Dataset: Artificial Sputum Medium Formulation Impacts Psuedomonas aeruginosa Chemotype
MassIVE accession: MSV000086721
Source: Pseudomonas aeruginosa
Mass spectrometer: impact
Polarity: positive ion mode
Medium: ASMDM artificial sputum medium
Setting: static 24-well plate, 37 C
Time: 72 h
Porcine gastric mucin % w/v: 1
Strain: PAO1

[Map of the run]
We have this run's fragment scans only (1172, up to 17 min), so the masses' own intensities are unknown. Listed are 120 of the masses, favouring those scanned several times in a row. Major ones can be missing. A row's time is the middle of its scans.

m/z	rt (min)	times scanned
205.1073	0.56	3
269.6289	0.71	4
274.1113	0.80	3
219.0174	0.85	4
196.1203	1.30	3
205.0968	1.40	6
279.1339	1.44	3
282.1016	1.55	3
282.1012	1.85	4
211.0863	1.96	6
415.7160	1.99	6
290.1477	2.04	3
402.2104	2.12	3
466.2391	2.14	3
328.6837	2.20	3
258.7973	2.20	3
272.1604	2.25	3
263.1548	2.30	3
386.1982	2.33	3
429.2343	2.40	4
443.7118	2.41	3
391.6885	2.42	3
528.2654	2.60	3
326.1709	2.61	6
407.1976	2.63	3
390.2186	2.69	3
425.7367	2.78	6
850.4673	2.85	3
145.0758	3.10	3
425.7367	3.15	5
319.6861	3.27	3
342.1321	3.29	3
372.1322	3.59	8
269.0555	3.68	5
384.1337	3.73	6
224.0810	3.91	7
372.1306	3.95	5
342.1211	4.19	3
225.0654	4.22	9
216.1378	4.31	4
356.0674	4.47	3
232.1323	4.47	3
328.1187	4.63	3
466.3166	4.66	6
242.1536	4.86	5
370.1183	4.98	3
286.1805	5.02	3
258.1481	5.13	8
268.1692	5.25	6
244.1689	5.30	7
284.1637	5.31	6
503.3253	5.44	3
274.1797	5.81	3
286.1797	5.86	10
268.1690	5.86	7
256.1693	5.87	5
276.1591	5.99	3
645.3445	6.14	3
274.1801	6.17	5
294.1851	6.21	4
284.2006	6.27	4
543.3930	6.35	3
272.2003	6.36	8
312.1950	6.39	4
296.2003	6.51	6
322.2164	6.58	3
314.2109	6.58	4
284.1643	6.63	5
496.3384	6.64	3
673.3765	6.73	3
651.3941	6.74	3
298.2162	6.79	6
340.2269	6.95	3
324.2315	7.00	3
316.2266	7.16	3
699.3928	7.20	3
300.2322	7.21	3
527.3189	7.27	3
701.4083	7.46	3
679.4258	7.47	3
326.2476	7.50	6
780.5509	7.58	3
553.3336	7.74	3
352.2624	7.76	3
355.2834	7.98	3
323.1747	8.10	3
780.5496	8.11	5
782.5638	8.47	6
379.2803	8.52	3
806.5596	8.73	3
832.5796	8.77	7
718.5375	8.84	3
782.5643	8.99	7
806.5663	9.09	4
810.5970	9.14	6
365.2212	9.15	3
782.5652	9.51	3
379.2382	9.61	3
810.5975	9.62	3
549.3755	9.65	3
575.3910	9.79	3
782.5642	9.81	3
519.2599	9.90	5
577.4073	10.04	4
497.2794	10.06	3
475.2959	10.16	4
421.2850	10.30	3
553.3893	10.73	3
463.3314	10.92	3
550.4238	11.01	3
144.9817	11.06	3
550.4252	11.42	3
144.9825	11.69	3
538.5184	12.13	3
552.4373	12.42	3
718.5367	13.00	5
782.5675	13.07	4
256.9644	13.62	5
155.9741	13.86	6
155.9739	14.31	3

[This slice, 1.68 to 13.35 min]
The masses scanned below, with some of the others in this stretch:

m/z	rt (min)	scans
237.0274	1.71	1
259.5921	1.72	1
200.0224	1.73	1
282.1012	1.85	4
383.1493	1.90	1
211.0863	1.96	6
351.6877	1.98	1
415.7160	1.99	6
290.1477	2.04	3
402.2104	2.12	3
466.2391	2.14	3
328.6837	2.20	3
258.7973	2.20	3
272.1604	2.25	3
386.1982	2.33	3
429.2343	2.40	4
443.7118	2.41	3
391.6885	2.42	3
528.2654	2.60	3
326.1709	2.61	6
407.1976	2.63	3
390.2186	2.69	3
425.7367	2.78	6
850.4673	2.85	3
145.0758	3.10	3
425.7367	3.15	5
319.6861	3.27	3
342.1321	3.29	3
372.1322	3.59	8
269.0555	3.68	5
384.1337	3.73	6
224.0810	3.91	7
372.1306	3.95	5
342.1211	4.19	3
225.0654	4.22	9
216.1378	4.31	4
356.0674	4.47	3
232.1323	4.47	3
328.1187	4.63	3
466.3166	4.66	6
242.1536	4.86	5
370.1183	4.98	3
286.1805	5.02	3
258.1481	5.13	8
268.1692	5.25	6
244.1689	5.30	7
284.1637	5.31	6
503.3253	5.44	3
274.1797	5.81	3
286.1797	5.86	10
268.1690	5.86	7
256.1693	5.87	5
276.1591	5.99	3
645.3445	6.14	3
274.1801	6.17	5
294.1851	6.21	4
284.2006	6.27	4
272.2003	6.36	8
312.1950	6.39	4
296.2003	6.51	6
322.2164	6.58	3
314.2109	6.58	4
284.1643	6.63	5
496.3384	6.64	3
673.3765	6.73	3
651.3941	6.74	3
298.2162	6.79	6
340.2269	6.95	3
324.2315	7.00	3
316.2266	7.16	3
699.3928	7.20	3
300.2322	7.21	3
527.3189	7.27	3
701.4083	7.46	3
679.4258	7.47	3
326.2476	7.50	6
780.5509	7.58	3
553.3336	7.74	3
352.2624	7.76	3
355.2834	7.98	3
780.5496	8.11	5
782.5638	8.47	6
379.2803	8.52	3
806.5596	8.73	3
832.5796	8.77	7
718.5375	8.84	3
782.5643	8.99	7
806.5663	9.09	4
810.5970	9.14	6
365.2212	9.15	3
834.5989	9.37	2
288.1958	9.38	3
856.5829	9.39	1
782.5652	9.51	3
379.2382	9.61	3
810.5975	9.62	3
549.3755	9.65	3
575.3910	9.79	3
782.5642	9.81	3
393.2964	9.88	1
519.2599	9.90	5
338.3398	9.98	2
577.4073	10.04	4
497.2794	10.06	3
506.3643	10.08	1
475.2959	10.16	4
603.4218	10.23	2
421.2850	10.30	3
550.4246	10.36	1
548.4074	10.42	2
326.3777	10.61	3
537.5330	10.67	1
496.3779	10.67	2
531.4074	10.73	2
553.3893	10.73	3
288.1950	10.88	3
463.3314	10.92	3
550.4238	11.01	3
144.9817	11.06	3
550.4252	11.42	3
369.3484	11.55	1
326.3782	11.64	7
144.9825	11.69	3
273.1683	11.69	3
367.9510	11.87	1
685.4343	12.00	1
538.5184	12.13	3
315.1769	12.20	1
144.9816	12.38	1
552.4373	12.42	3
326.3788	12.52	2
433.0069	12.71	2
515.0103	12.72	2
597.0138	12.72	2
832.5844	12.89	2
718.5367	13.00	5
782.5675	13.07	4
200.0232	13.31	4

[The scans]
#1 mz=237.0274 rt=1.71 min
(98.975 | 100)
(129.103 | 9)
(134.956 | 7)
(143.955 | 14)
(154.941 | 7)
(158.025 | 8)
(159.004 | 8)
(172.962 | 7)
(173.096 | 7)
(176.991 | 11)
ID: Likely inorganic or metal-containing ion. A better scan would help confirm this.

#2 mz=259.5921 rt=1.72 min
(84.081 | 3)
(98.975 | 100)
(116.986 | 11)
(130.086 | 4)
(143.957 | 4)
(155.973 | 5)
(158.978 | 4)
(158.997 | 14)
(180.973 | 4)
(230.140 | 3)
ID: Likely inorganic or metal-containing ion.

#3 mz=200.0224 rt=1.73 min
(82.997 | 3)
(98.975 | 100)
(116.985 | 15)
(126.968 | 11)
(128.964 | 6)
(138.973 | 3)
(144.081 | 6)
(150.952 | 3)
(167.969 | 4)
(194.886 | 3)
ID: Likely inorganic or metal-containing ion.

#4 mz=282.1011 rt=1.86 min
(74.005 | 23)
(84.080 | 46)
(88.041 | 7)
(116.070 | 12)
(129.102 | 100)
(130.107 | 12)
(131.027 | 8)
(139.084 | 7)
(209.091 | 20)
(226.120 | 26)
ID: Small ions: 116.070 C5H10NO2+, 84.080 C5H10N+.

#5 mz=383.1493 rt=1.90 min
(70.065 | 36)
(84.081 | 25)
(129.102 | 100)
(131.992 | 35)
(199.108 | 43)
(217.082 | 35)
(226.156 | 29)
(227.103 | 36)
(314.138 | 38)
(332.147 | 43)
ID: Small ions: 84.081 C5H10N+, 70.065 C4H8N+.

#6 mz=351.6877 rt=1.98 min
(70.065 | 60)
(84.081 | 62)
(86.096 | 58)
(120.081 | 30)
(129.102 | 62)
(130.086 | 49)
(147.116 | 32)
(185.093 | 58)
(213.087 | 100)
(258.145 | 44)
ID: Small ions: 147.116 C11H15+, 129.102 C6H13N2O+, 120.081 C8H10N+, 86.096 C5H12N+, 84.081 C5H10N+, 70.065 C4H8N+.

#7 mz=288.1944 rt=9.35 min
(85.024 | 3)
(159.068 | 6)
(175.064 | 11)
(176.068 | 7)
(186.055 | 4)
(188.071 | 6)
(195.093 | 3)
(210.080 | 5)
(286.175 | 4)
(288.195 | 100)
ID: Ion formula C18H26NO2+; adduct and structure open. A better scan would help confirm this.

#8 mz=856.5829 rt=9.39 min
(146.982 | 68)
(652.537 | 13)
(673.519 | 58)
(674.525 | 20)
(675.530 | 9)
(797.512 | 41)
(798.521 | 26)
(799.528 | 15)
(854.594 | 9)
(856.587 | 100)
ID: A weak lead: PC 40:6, C48H84NO8P, [M+Na]+.
Peak formulas, by exact mass:
- 856.587: precursor
- 146.982: C2H5NaO4P+

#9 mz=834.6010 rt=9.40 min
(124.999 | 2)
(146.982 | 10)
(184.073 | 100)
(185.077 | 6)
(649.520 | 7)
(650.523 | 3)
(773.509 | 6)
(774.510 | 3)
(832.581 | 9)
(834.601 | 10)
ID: Elutes with scan 8, and together they fit one molecule, C48H84NO8P, as [M+Na]+ there and [M+H]+ here. Lipid PC 40:6 (C48H84NO8P, [M+H]+); chains and positions are not fixed.
Peak formulas, by exact mass:
- 834.601: precursor
- 184.073: C5H15NO4P+
- 146.982: C4H4O4P+

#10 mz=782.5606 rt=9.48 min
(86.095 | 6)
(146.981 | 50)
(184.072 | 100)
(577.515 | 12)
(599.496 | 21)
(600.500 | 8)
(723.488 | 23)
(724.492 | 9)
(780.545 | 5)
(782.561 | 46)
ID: Tentative composition C42H82NNaO8P+. Likely class: Glycerophospholipids.
Peak formulas, by exact mass:
- 782.561: precursor
- 723.488: C39H73NaO8P+ (loss of C3H9N)
- 146.981: C2H5NaO4P+
- 86.095: C5H12N+

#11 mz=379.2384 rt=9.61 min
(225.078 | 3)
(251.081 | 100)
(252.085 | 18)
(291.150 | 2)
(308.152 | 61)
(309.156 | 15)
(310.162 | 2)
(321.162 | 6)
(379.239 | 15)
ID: [M+H]+ of C24H30N2O2; best candidate, uncertain: 1,4-bis(pentylamino)anthracene-9,10-dione, CCCCCNc1ccc(NCCCCC)c2c1C(=O)c1ccccc1C2=O. Likely class: Anthracenes.
Structure candidates for C24H30N2O2 [M+H]+, most likely first:
- 1,4-bis(pentylamino)anthracene-9,10-dione, CCCCCNc1ccc(NCCCCC)c2c1C(=O)c1ccccc1C2=O, p=0.51
- 1,4-bis(3-methylbutylamino)anthracene-9,10-dione, CC(C)CCNc1ccc(NCCC(C)C)c2c1C(=O)c1ccccc1C2=O, p=0.10
- something else, p=0.39
Peak formulas, by exact mass:
- 379.239: precursor
- 308.152: C19H20N2O2+•
- 251.081: C15H11N2O2+

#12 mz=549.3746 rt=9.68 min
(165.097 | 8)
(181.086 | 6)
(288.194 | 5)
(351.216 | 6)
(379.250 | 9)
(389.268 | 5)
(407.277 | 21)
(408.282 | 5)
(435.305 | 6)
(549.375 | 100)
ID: Not annotated.

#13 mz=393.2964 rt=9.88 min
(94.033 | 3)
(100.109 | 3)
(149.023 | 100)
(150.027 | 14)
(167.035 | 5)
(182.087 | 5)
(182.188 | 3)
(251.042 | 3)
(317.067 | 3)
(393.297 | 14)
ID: Ion formula C22H42NaO4+; adduct and structure open. A better scan would help confirm this.

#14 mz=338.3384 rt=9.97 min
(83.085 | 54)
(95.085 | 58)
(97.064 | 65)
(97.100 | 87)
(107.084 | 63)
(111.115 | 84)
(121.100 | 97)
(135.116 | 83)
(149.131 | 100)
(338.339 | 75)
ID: Ion formula C22H44NO+; adduct and structure open. Likely class: Fatty Acyls.
Peak formulas, by exact mass:
- 338.339: precursor
- 135.116: C10H15+
- 121.100: C9H13+
- 107.084: C8H11+
- 97.100: C7H13+
- 97.064: C6H9O+
- 95.085: C7H11+
- 83.085: C6H11+

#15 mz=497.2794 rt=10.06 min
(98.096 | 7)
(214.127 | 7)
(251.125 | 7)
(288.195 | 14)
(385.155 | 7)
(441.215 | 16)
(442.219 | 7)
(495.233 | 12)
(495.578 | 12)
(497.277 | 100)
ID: [M+H]+ of C24H40N4O5S; best candidate, uncertain: Cc1c(C)c(S(=O)(=O)NC(N)=NCCCC(N)C(=O)OC(C)(C)C)c(C)c2c1OC(C)(C)CC2. A better scan would help confirm this.
Structure candidates for C24H40N4O5S [M+H]+, most likely first:
- Cc1c(C)c(S(=O)(=O)NC(N)=NCCCC(N)C(=O)OC(C)(C)C)c(C)c2c1OC(C)(C)CC2, p=0.51
- Cc1c(C)c(S(=O)(=O)NC(N)=NCCCCNC(=O)OC(C)(C)C)c(C)c2c1OC(C)(C)CC2, p=0.04
- something else, p=0.45
Peak formulas, by exact mass:
- 497.277: precursor
- 441.215: C20H33N4O5S+ (loss of C4H8)
- 385.155: C16H25N4O5S+
- 288.195: C18H26NO2+
- 98.096: C6H12N+

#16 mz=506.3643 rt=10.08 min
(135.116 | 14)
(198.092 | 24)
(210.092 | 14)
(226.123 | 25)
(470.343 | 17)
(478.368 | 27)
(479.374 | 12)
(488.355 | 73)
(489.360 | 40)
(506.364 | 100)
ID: Losses from the precursor: H2O to 488.355, CO to 478.368, 2 H2O to 470.343. Small ions: 135.116 C10H15+.

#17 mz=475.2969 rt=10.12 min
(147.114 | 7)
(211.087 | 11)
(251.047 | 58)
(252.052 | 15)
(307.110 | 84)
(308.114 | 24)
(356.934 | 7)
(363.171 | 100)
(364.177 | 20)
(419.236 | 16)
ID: [M+H]+ of C28H43O4P; best candidate, uncertain: bis(2,4-ditert-butylphenyl) hydrogen phosphate, CC(C)(C)c1ccc(OP(=O)(O)Oc2ccc(C(C)(C)C)cc2C(C)(C)C)c(C(C)(C)C)c1.
Structure candidates for C28H43O4P [M+H]+, most likely first:
- bis(2,4-ditert-butylphenyl) hydrogen phosphate, CC(C)(C)c1ccc(OP(=O)(O)Oc2ccc(C(C)(C)C)cc2C(C)(C)C)c(C(C)(C)C)c1, p=0.68
- something else, p=0.32
Peak formulas, by exact mass:
- 363.171: C20H28O4P+
- 307.110: C16H20O4P+

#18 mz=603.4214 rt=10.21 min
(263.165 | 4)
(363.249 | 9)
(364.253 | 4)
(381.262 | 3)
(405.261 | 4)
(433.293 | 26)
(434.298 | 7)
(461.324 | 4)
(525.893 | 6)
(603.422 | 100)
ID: Tentative composition C36H59O7+. A better scan would help confirm this.
Peak formulas, by exact mass:
- 603.422: precursor
- 461.324: C28H45O5+
- 433.293: C26H41O5+
- 405.261: C24H37O5+
- 381.262: C22H37O5+
- 363.249: C22H35O4+

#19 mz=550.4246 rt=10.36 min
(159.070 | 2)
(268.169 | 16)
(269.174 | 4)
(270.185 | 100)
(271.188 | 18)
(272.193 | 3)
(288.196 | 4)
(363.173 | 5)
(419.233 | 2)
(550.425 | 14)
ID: Tentative composition C36H56NO3+.
Structure candidates for C36H55NO3 [M+H]+, most likely first:
- CCCCCC=CCC=CCCCCCCCC(=O)OCCCCCCCCCc1cc(=O)c2ccccc2[nH]1 (in silico), p=0.11
- something else, p=0.89
Peak formulas, by exact mass:
- 550.425: precursor
- 288.196: C18H26NO2+
- 270.185: C18H24NO+
- 268.169: C18H22NO+

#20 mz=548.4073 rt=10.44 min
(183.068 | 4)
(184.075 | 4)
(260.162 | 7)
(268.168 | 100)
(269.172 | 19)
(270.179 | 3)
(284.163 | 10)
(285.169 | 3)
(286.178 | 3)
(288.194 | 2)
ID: Tentative composition C36H54NO3+.
Peak formulas, by exact mass:
- 284.163: C18H22NO2+
- 268.168: C18H22NO+
- 260.162: C16H22NO2+

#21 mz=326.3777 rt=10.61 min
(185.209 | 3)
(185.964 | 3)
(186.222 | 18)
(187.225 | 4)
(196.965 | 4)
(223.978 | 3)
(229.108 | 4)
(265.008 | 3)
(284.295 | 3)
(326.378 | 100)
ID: Tentatively Didecyl-dimethylammonium, CCCCCCCCCC[N+](C)(C)CCCCCCCCCC or a related isomer (C22H48N, [M]+).

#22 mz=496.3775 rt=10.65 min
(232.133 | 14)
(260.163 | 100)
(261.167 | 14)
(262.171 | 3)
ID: Tentative formulas, best first: C25H55NO6P+ 0.08.

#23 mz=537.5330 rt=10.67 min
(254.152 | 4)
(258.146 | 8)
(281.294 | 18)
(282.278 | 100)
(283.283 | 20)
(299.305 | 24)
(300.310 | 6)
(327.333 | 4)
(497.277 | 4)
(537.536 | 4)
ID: Tentatively N-[2-(hexadecanoylamino)ethyl]hexadecanamide, CCCCCCCCCCCCCCCC(=O)NCCNC(=O)CCCCCCCCCCCCCCC or a related isomer (C34H68N2O2, [M+H]+). Likely class: Fatty Acyls.
Peak formulas, by exact mass:
- 537.536: precursor
- 299.305: C18H39N2O+
- 282.278: C18H36NO+
- 281.294: C18H37N2+

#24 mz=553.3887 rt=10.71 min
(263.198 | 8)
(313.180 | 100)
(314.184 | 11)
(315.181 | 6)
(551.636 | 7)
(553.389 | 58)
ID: Ion C30H58NaO5S+, likely [M+Na]+ of C30H58O5S; structure open.
Structure candidates for C30H58O5S [M+Na]+, most likely first:
- Didodecyl 3,3'-sulphinylbispropionate, CCCCCCCCCCCCOC(=O)CC[S+]([O-])CCC(=O)OCCCCCCCCCCCC, p=0.37
- something else, p=0.63

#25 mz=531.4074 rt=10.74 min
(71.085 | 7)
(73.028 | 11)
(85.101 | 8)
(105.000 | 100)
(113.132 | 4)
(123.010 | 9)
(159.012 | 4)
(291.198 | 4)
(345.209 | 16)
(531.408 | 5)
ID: Elutes with scan 24, and together they fit one molecule, C30H58O5S, as [M+Na]+ there and [M+H]+ here. The ion is then C30H59O5S+.
Structure candidates for C30H58O5S [M+H]+, most likely first:
- Didodecyl 3,3'-sulphinylbispropionate, CCCCCCCCCCCCOC(=O)CC[S+]([O-])CCC(=O)OCCCCCCCCCCCC, p=0.44
- CCCCCCCCCCCCOC(=O)CCSCCC(=O)OCCCCCCC(O)CCCCC, p=0.04
- CCCCCCCCCCCCOC(=O)CCSCC(O)C(=O)OCCCCCCCCCCCC, p=0.03
- CCCCCCCCCCCCOC(=O)CCSCCC(=O)OCCCCCCCCCCCCO (in silico), p=0.03
- something else, p=0.46
Peak formulas, by exact mass:
- 531.408: precursor
- 345.209: C18H33O4S+
- 123.010: C3H7O3S+
- 105.000: C3H5O2S+
- 85.101: C6H13+
- 73.028: C3H5O2+
- 71.085: C5H11+

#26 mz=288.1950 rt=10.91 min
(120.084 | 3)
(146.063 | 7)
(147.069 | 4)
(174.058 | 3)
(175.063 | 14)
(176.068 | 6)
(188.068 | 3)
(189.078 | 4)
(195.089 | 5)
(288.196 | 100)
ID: Ion formula C18H26NO2+; adduct and structure open.

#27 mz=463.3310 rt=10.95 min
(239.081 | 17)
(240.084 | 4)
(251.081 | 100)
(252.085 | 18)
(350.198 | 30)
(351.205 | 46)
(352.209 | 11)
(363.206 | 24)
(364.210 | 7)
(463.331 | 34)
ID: Tentatively 1,4-bis(octylamino)anthracene-9,10-dione, CCCCCCCCNc1ccc(NCCCCCCCC)c2c1C(=O)c1ccccc1C2=O or a related isomer (C30H42N2O2, [M+H]+). Likely class: Anthracenes.
Structure candidates for C30H42N2O2 [M+H]+, most likely first:
- 1,4-bis(octylamino)anthracene-9,10-dione, CCCCCCCCNc1ccc(NCCCCCCCC)c2c1C(=O)c1ccccc1C2=O, p=0.26
- 1,4-bis(2-ethylhexylamino)anthracene-9,10-dione, CCCCC(CC)CNc1ccc(NCC(CC)CCCC)c2c1C(=O)c1ccccc1C2=O, p=0.26
- something else, p=0.48
Peak formulas, by exact mass:
- 463.331: precursor
- 363.206: C23H27N2O2+
- 351.205: C22H27N2O2+
- 350.198: C22H26N2O2+•
- 251.081: C15H11N2O2+
- 239.081: C14H11N2O2+

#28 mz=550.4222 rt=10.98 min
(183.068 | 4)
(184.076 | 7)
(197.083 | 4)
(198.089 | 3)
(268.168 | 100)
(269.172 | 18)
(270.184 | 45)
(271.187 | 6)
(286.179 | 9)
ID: Tentative composition C36H56NO3+.
Peak formulas, by exact mass:
- 286.179: C18H24NO2+
- 270.184: C18H24NO+
- 268.168: C18H22NO+
- 184.076: C12H10NO+

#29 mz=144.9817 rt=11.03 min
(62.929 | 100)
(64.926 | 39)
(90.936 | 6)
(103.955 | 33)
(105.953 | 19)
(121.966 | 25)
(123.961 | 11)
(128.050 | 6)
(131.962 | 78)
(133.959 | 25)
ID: Likely inorganic or metal-containing ion.

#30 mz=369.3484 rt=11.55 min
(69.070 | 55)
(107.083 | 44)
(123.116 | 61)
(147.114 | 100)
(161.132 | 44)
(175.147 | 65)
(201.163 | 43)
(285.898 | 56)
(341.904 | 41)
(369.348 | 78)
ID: Tentative composition C27H45+. A better scan would help confirm this.

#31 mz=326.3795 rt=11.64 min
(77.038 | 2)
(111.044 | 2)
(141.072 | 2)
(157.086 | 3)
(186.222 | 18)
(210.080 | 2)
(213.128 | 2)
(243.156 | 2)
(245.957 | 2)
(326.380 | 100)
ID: Small ions: 77.038 C6H5+. Tentative formulas, best first: C22H48N+ 0.09.

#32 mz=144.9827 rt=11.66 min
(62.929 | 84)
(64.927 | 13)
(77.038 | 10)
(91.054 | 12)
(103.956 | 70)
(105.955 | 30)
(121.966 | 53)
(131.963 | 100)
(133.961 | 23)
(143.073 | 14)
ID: Likely inorganic or metal-containing ion.

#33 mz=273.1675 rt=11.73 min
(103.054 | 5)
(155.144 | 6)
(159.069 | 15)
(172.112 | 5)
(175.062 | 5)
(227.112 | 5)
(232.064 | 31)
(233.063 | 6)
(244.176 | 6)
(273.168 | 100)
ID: Small ions: 103.054 C8H7+.

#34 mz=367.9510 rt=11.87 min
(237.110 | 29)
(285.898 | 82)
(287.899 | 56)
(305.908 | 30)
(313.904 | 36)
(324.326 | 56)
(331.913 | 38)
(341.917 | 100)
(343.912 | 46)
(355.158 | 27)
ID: Likely inorganic or metal-containing ion. A better scan would help confirm this.

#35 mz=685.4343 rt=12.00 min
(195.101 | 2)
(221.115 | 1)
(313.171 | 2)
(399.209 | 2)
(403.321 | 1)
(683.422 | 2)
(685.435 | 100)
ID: Ion formula C42H63NaO4P+; adduct and structure open. This ion alone may not settle the call.

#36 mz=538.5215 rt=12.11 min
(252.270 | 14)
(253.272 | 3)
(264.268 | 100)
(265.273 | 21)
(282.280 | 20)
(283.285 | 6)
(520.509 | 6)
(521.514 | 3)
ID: Cer 18:1;O2/16:0, C34H67NO3, [M+H]+ (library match).
Peak formulas, by exact mass:
- 282.280: C18H36NO+
- 264.268: C18H34N+

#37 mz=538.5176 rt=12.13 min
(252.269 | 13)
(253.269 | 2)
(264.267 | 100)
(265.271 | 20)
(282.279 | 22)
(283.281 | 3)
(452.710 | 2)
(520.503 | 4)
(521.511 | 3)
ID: ceramide; Cer 18:1;O2/16:0; C34H67NO3; [M+H]+.
Peak formulas, by exact mass:
- 520.503: C34H66NO2+ (loss of H2O)
- 282.279: C18H36NO+
- 264.267: C18H34N+
- 252.269: C17H34N+

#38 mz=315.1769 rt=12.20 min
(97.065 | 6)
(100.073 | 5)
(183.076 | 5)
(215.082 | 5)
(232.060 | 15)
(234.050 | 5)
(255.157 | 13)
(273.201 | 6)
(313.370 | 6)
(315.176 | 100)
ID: Tentative composition C14H28NaO6+.

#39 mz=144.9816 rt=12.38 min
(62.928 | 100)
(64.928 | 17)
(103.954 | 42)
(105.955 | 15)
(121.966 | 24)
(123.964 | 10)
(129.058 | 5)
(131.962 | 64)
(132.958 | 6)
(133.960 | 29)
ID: Likely inorganic or metal-containing ion.

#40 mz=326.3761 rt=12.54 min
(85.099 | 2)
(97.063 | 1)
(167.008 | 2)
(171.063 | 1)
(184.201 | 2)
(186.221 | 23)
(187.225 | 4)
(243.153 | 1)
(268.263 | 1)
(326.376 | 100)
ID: Tentatively Didecyl-dimethylammonium, CCCCCCCCCC[N+](C)(C)CCCCCCCCCC or a related isomer (C22H48N, [M]+). Likely class: Organonitrogen compounds.
Peak formulas, by exact mass:
- 326.376: precursor
- 186.221: C12H28N+

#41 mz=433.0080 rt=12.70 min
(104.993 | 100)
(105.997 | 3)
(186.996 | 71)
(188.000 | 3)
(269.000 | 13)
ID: Probably not a sample metabolite as such: salt cluster ion, C10H15O10Na6+.

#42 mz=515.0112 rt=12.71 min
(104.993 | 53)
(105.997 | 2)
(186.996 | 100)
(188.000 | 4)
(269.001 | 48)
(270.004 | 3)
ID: C13H19BrF3N2O11+ fits the precursor's mass; [M+H]+ of C13H18BrF3N2O11. Structure not assigned.
Peak formulas, by exact mass:
- 186.996: C3H2F3N2O4+

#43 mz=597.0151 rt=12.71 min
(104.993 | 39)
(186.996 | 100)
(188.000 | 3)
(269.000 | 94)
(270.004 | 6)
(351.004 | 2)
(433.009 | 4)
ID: Probably not a sample metabolite as such: salt cluster ion, C14H21O14Na8+.

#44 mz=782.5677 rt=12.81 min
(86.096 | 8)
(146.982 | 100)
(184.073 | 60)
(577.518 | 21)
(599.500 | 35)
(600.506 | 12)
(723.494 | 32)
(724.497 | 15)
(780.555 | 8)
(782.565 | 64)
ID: Lipid PC 34:1 (C42H82NO8P, [M+Na]+); chains and positions are not fixed.
Peak formulas, by exact mass:
- 782.565: precursor
- 723.494: C39H73NaO8P+ (loss of C3H9N)
- 146.982: C2H5NaO4P+
- 86.096: C5H12N+

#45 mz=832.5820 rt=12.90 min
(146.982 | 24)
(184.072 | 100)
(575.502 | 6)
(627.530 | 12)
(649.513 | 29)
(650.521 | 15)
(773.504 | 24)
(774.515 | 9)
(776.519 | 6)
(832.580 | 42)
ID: Tentative composition C46H84NNaO8P+.
Peak formulas, by exact mass:
- 832.580: precursor
- 776.519: C42H76NNaO8P+ (loss of C4H8)
- 773.504: C43H75NaO8P+ (loss of C3H9N)
- 146.982: C2H5NaO4P+

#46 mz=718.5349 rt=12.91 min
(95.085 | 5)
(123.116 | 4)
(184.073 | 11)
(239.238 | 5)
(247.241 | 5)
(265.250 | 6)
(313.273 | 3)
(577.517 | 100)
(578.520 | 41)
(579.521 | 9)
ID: Ion formula C39H77NO8P+; adduct and structure open. Likely class: Glycerophospholipids.
Peak formulas, by exact mass:
- 577.517: C37H69O4+
- 265.250: C18H33O+
- 247.241: C18H31+
- 184.073: C5H15NO4P+
- 123.116: C9H15+
- 95.085: C7H11+

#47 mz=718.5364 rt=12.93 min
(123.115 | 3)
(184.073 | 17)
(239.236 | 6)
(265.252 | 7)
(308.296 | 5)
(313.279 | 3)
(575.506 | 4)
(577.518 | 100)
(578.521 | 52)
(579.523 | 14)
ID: Ion formula C39H77NO8P+; adduct and structure open.
Peak formulas, by exact mass:
- 578.521: C33H73NO4P+
- 577.518: C37H69O4+
- 265.252: C18H33O+
- 239.236: C16H31O+
- 184.073: C5H15NO4P+

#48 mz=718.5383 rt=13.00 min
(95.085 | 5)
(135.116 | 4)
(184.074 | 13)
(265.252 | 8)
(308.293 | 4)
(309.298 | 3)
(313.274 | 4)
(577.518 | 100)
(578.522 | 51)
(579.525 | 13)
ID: Ion formula C39H77NO8P+; adduct and structure open. Likely class: Glycerophospholipids.
Peak formulas, by exact mass:
- 578.522: C33H73NO4P+
- 577.518: C37H69O4+
- 265.252: C18H33O+
- 95.085: C7H11+

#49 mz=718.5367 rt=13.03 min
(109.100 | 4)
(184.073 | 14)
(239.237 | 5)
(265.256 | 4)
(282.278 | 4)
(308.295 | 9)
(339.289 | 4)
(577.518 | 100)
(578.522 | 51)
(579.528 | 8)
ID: Ion formula C39H77NO8P+; adduct and structure open. Likely class: Glycerophospholipids.
Peak formulas, by exact mass:
- 578.522: C33H73NO4P+
- 577.518: C37H69O4+
- 308.295: C20H38NO+
- 239.237: C16H31O+
- 184.073: C5H15NO4P+

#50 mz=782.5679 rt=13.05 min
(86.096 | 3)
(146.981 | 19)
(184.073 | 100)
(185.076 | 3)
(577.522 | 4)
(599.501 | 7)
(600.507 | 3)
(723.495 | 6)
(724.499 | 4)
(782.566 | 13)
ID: Ion formula C42H82NNaO8P+; adduct and structure open. Likely class: Glycerophospholipids.
Peak formulas, by exact mass:
- 782.566: precursor
- 723.495: C39H73NaO8P+ (loss of C3H9N)
- 146.981: C2H5NaO4P+

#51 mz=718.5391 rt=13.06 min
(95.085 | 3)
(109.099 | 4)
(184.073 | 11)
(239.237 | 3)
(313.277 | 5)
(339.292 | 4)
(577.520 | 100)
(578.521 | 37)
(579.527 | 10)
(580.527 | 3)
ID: Ion formula C39H77NO8P+; adduct and structure open. Likely class: Glycerophospholipids.
Peak formulas, by exact mass:
- 577.520: C37H69O4+
- 184.073: C5H15NO4P+

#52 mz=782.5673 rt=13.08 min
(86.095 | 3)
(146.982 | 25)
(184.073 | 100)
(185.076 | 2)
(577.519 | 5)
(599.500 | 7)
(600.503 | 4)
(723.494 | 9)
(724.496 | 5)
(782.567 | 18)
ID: Ion formula C42H82NNaO8P+; adduct and structure open. Likely class: Glycerophospholipids.
Peak formulas, by exact mass:
- 782.567: precursor
- 723.494: C39H73NaO8P+ (loss of C3H9N)
- 600.503: C33H72NNaO4P+
- 577.519: C37H69O4+
- 146.982: C2H5NaO4P+

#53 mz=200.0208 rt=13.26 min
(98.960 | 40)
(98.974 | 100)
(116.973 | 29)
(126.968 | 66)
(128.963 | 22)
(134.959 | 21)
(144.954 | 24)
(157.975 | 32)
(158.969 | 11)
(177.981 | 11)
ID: Likely inorganic or metal-containing ion.

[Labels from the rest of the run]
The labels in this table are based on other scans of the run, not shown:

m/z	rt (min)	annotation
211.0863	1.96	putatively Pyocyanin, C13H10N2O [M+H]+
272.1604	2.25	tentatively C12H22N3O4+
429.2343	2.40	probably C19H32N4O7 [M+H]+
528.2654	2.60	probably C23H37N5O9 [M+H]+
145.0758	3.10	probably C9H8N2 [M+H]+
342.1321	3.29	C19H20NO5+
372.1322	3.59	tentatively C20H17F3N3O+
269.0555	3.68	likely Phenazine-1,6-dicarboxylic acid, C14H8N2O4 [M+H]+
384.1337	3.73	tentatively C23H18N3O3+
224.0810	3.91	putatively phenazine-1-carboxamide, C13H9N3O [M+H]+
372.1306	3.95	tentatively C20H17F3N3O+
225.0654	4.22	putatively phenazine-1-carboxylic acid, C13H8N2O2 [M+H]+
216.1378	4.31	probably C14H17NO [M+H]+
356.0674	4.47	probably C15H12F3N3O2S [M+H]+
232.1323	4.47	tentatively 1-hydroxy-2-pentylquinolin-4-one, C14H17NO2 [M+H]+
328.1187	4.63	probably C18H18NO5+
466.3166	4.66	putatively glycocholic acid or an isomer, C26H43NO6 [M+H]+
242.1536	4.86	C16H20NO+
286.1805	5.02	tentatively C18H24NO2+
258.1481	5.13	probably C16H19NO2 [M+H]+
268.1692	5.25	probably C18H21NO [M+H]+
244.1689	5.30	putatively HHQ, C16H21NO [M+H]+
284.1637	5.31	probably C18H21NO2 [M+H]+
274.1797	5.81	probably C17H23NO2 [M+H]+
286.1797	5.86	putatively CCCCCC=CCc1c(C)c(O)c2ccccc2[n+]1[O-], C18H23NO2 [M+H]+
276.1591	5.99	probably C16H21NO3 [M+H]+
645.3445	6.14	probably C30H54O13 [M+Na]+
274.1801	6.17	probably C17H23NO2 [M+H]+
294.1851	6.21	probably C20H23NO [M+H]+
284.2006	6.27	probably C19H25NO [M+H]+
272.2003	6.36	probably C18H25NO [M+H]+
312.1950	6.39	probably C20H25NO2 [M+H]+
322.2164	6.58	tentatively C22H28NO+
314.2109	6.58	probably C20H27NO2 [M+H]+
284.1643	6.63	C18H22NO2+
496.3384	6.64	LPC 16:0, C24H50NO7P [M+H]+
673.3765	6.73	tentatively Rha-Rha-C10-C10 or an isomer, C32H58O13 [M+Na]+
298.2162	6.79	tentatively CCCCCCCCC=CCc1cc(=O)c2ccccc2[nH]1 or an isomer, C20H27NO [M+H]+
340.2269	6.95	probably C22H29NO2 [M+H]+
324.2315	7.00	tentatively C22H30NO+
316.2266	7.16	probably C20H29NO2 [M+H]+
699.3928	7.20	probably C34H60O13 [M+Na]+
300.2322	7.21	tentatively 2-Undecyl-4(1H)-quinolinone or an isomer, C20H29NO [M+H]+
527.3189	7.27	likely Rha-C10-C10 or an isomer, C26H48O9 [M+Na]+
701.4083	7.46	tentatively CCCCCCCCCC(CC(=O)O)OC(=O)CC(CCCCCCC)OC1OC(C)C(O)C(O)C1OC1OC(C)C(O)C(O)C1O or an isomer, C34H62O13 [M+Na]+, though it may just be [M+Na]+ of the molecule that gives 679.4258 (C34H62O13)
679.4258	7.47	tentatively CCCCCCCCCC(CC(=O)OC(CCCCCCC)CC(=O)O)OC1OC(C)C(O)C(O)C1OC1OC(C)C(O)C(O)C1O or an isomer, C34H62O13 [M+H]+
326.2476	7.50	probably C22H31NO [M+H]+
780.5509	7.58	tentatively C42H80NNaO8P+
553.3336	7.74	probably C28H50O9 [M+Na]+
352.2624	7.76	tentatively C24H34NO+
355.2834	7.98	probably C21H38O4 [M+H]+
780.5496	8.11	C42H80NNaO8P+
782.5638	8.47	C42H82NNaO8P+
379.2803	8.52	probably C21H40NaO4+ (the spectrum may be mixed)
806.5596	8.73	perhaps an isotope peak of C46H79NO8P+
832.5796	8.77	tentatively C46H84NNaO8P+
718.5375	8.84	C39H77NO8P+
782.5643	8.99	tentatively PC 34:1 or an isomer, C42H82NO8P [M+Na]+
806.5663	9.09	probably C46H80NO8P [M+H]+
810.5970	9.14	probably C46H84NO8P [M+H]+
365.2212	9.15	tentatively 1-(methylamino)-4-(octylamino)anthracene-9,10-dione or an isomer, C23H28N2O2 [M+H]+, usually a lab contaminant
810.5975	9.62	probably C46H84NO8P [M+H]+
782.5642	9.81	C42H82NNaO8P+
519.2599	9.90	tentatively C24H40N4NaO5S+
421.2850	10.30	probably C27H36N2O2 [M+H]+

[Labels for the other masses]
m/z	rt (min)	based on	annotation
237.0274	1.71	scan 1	probably an inorganic or metal-containing ion
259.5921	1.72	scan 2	probably an inorganic or metal-containing ion
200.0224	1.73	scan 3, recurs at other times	probably an inorganic or metal-containing ion (perhaps background, or a peak's tail)
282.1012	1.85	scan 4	unlabelled
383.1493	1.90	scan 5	unlabelled
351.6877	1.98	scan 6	unlabelled
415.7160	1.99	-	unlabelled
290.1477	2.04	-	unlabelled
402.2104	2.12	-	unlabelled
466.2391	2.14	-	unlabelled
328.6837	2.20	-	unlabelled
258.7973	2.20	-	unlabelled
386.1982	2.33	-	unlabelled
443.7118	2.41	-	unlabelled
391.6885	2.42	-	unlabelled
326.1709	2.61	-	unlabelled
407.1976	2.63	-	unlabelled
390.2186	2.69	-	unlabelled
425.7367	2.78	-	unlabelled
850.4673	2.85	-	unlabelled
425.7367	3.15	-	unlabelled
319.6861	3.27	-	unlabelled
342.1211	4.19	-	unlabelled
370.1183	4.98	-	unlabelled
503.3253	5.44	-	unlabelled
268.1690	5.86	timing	probably [M+H-H2O]+ of the molecule that gives 286.1797 (putatively CCCCCC=CCc1c(C)c(O)c2ccccc2[n+]1[O-])
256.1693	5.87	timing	probably [M+H-H2O]+ of the molecule that gives 274.1797 (C17H23NO2)
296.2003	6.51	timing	probably [M+H-H2O]+ of the molecule that gives 314.2109 (C20H27NO2)
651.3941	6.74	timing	probably [M+H]+ of the molecule that gives 673.3765 (tentatively Rha-Rha-C10-C10 or an isomer)
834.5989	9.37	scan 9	PC 40:6, C48H84NO8P [M+H]+
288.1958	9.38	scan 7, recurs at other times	probably C18H26NO2+ (perhaps background, or a peak's tail)
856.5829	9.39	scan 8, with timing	probably [M+Na]+ of the molecule that gives 834.5989 (PC 40:6)
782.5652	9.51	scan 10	tentatively C42H82NNaO8P+
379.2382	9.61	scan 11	tentatively 1,4-bis(pentylamino)anthracene-9,10-dione, C24H30N2O2 [M+H]+, usually a lab contaminant
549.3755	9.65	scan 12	unlabelled
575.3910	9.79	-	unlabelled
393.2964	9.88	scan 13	probably C22H42NaO4+
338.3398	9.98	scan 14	C22H44NO+
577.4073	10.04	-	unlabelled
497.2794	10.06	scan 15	tentatively Cc1c(C)c(S(=O)(=O)NC(N)=NCCCC(N)C(=O)OC(C)(C)C)c(C)c2c1OC(C)(C)CC2, C24H40N4O5S [M+H]+
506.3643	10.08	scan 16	unlabelled
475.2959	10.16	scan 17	tentatively bis(2,4-ditert-butylphenyl) hydrogen phosphate, C28H43O4P [M+H]+, usually a lab contaminant
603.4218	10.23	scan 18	tentatively C36H59O7+
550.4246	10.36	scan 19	tentatively C36H56NO3+
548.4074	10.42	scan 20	tentatively C36H54NO3+
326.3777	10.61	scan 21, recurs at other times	tentatively Didecyl-dimethylammonium or an isomer, C22H48N [M]+, usually a lab contaminant (perhaps background, or a peak's tail)
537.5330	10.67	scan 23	tentatively N-[2-(hexadecanoylamino)ethyl]hexadecanamide or an isomer, C34H68N2O2 [M+H]+, usually a lab contaminant
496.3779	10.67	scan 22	unlabelled
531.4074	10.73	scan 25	probably C30H58O5S [M+H]+
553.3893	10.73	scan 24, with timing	probably [M+Na]+ of the molecule that gives 531.4074 (C30H58O5S)
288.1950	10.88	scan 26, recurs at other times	probably C18H26NO2+ (perhaps background, or a peak's tail)
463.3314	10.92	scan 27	tentatively 1,4-bis(octylamino)anthracene-9,10-dione or an isomer, C30H42N2O2 [M+H]+, usually a lab contaminant
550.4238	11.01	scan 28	tentatively C36H56NO3+
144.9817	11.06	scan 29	probably an inorganic or metal-containing ion
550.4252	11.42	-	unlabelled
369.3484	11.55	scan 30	tentatively C27H45+
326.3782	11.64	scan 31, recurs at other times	unlabelled (perhaps background, or a peak's tail)
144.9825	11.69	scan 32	probably an inorganic or metal-containing ion
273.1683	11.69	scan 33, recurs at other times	unlabelled (perhaps background, or a peak's tail)
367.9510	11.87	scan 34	probably an inorganic or metal-containing ion
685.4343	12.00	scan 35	probably C42H63NaO4P+
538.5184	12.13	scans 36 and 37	putatively Cer 18:1;O2/16:0, C34H67NO3 [M+H]+
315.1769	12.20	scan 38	tentatively C14H28NaO6+
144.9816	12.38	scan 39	probably an inorganic or metal-containing ion
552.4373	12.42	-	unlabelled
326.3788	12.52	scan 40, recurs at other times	tentatively Didecyl-dimethylammonium or an isomer, C22H48N [M]+, usually a lab contaminant (perhaps background, or a peak's tail)
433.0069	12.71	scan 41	probably a salt cluster ion
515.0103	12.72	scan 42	probably C13H18BrF3N2O11 [M+H]+
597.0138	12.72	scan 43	probably a salt cluster ion
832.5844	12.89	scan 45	tentatively C46H84NNaO8P+
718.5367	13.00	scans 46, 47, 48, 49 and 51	C39H77NO8P+
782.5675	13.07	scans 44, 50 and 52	PC 34:1, C42H82NO8P [M+Na]+
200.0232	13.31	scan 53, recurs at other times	probably an inorganic or metal-containing ion (perhaps background, or a peak's tail)

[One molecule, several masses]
- At 5.81 min, 2 masses probably come from one molecule, C17H23NO2: 274.1797 [M+H]+ and 256.1693 [M+H-H2O]+.
- At 5.86 min, 2 masses probably come from one molecule, putatively CCCCCC=CCc1c(C)c(O)c2ccccc2[n+]1[O-] (C18H23NO2): 286.1797 [M+H]+ and 268.1690 [M+H-H2O]+.
- At 6.58 min, 2 masses probably come from one molecule, C20H27NO2: 314.2109 [M+H]+ and 296.2003 [M+H-H2O]+.
- At 6.73 min, 2 masses probably come from one molecule, tentatively Rha-Rha-C10-C10 or an isomer (C32H58O13): 673.3765 [M+Na]+ and 651.3941 [M+H]+.
- At 9.37 min, 2 masses probably come from one molecule, PC 40:6 (C48H84NO8P): 834.5989 [M+H]+ and 856.5829 [M+Na]+.
- At 10.73 min, 2 masses probably come from one molecule, C30H58O5S: 531.4074 [M+H]+ and 553.3893 [M+Na]+.